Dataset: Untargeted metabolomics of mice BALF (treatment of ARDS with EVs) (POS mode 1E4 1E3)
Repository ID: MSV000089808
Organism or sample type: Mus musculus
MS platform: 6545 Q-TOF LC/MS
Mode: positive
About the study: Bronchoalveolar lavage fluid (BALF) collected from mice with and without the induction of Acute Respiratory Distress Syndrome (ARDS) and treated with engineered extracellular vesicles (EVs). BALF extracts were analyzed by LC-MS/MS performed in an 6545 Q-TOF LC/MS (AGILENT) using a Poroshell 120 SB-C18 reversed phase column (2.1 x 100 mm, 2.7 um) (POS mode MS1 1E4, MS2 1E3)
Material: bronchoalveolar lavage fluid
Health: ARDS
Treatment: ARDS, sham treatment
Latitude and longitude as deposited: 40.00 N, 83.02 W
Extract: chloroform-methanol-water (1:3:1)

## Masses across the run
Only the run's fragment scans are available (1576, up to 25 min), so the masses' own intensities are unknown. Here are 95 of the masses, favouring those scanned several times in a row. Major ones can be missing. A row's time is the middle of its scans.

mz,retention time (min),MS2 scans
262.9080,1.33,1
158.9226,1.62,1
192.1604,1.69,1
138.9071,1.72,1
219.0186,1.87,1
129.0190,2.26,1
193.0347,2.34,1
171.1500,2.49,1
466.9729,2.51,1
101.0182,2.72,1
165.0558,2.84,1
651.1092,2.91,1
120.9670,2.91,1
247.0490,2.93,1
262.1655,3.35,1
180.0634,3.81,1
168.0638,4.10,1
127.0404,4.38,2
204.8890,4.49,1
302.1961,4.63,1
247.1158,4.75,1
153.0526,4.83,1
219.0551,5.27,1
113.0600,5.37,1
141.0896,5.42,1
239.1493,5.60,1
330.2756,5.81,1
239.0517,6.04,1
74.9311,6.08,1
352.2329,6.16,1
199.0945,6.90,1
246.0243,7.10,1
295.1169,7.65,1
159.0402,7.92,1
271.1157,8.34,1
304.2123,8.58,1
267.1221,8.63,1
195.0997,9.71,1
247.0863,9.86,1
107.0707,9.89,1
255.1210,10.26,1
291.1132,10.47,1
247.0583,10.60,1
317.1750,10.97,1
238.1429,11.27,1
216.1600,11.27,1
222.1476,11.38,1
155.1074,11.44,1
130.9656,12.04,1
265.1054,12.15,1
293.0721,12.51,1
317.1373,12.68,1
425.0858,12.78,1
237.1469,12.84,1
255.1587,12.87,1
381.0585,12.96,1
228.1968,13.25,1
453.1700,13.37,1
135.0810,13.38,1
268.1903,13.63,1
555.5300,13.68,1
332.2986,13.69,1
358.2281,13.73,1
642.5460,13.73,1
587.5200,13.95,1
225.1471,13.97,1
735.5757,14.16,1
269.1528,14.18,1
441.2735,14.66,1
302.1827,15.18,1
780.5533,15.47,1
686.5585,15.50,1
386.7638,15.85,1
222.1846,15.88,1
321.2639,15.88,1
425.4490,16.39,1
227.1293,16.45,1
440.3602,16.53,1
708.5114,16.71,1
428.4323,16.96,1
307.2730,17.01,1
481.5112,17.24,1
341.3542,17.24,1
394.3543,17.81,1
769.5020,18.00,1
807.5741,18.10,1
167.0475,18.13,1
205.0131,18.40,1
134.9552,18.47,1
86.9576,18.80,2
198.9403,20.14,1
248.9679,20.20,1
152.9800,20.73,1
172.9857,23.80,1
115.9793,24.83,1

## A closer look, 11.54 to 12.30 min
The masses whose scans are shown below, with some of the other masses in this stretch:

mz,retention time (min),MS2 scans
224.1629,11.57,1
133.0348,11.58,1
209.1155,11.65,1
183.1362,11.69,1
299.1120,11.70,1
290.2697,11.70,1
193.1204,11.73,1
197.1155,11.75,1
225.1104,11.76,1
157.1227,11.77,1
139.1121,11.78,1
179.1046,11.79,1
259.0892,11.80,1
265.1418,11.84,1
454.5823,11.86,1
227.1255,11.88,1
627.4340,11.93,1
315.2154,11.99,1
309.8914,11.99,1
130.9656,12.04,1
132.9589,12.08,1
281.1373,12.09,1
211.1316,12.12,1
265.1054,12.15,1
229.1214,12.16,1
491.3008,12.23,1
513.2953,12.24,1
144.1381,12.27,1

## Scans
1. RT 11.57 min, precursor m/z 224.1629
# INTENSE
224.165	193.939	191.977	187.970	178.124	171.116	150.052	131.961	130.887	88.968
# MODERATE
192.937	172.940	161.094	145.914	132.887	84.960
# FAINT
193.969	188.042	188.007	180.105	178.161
Ion formula C11H23NNaO2+; adduct and structure open. This ion alone may not settle the call. Some main peaks are unassigned, so the spectrum may be mixed.

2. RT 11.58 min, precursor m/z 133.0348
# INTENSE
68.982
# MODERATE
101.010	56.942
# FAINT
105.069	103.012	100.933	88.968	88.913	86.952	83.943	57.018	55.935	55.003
Reads as magnesium adduct ion (MgC3H9O4+).

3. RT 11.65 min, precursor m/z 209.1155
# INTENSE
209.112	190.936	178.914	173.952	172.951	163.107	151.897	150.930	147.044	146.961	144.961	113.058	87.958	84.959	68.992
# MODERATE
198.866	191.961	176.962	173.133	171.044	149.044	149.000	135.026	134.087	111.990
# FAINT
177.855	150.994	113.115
Unknown.

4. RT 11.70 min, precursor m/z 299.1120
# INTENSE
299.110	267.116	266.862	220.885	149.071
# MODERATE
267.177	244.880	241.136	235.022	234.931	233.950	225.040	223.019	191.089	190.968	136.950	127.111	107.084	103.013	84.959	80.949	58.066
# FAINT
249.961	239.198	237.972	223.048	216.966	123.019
No confident match or formula.

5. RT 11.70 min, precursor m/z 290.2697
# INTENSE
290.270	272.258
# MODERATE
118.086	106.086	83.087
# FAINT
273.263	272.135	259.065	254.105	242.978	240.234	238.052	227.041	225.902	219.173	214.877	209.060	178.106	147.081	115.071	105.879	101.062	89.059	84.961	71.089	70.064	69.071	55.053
Ion C16H36NO3+, likely [M+H]+ of C16H35NO3; structure open.
Candidates, with the chance of each: 0.07 16-hydroxypalmitic acid, O=C(O)CCCCCCCCCCCCCCCO as [M+NH4]+; 0.05 1-[bis(2-hydroxyethyl)amino]dodecan-2-ol, CCCCCCCCCCC(O)CN(CCO)CCO as [M+H]+; 0.03 3-[2-hydroxydodecyl(methyl)amino]propane-1,2-diol, CCCCCCCCCCC(O)CN(C)CC(O)CO as [M+H]+; 0.85 not listed
Fragment ions: 290.270 C16H36NO3+ precursor; 272.258 C16H34NO2+ (H2O lost); 118.086 C5H12NO2+; 106.086 C4H12NO2+; 70.064 C4H8N+; 69.071 C5H9+

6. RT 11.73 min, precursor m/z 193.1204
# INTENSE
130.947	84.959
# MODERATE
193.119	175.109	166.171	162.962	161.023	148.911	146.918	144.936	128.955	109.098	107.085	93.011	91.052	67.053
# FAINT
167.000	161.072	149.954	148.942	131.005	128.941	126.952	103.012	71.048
Losses from the precursor: H2O to 175.109.

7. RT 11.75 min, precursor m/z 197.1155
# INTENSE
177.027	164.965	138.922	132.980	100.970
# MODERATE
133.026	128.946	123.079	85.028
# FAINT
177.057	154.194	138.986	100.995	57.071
Unknown.

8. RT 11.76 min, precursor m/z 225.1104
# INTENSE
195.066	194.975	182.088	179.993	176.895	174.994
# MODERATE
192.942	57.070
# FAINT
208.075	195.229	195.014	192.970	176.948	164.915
Best ion formula, uncertain: C10H18NaO4+. This ion alone may not settle the call. Some main peaks are unassigned, so the spectrum may be mixed.

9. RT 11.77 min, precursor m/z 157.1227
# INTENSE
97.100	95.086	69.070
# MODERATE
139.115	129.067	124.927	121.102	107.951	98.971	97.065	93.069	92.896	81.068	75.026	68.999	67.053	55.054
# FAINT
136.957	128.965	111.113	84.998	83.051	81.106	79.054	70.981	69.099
Ion formula C9H17O2+; adduct and structure open. A better scan would help confirm this.
Fragment ions: 121.102 C9H13+ (2 H2O lost); 97.100 C7H13+ (C2H4O2 lost); 97.065 C6H9O+ (C3H8O lost); 95.086 C7H11+ (C2H6O2 lost); 79.054 C6H7+; 69.070 C5H9+ (C4H8O2 lost); 55.054 C4H7+

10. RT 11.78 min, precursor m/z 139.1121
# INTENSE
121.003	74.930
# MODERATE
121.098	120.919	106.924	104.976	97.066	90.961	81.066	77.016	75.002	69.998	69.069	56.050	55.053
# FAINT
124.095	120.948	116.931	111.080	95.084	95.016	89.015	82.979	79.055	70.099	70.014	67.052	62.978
Best ion formula, uncertain: C9H15O+. Some main peaks are unassigned, so the spectrum may be mixed.

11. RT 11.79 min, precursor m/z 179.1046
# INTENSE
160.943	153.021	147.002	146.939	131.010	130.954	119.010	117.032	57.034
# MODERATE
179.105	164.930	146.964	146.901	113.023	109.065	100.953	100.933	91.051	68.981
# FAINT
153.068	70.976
Best ion formula, uncertain: C9H16NaO2+. This ion alone may not settle the call. Some main peaks are unassigned, so the spectrum may be mixed.

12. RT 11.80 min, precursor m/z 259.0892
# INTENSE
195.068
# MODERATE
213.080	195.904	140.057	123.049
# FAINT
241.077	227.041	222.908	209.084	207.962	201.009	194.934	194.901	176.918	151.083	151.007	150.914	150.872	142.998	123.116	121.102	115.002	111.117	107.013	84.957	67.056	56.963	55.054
Unknown.

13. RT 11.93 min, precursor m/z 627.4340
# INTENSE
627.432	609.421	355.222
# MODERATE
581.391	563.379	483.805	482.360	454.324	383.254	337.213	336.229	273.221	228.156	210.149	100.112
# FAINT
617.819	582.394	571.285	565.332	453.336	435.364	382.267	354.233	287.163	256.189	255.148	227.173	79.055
Losses from the precursor: H2O to 609.421, C2H6O to 581.391.

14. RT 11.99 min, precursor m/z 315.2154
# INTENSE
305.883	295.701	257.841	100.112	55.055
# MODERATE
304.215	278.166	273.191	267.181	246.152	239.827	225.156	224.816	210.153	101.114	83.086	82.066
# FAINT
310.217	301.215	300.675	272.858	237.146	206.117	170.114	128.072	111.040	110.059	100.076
Not annotated.

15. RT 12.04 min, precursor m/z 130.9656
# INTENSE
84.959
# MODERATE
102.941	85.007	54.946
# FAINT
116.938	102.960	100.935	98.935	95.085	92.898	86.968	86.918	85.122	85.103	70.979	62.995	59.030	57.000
Reads as inorganic or metal-containing ion.

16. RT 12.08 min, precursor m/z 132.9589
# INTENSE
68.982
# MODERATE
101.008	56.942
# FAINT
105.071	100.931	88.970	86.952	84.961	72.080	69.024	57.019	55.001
Reads as inorganic or metal-containing ion.

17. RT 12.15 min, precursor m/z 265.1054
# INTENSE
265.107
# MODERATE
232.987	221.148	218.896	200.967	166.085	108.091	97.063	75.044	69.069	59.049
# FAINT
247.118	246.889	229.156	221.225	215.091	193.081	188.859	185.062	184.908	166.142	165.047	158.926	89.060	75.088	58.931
Unknown.

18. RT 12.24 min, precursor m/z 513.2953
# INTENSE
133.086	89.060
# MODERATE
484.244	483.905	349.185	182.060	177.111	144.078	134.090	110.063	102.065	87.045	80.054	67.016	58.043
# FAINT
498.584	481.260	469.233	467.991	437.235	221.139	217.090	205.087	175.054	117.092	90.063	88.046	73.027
Unassigned.

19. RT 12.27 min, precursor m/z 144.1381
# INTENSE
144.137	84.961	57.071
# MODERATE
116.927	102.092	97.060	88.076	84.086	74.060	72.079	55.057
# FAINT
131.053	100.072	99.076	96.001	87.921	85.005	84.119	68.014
Ion formula C8H18NO+; adduct and structure open. A better scan would help confirm this.

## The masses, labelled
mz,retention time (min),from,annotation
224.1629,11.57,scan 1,probably C11H23NNaO2+ (the spectrum may be mixed)
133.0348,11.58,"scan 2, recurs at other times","probably a magnesium adduct ion (perhaps background, or a peak's tail)"
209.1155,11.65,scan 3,no label
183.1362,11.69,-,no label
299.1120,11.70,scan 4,no label
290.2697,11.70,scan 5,probably C16H35NO3 [M+H]+
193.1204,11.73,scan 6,no label
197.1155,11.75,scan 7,no label
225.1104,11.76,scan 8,tentatively C10H18NaO4+ (the spectrum may be mixed)
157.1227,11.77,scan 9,probably C9H17O2+
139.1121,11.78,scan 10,tentatively C9H15O+ (the spectrum may be mixed)
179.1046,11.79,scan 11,tentatively C9H16NaO2+ (the spectrum may be mixed)
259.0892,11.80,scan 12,no label
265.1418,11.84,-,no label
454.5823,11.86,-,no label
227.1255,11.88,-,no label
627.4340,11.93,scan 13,no label
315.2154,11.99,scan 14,no label
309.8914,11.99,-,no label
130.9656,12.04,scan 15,probably an inorganic or metal-containing ion
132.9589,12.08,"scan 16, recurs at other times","probably an inorganic or metal-containing ion (perhaps background, or a peak's tail)"
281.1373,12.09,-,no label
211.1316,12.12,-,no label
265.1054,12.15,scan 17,no label
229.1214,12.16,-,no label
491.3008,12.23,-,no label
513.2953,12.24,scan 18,no label
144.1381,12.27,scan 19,probably C8H18NO+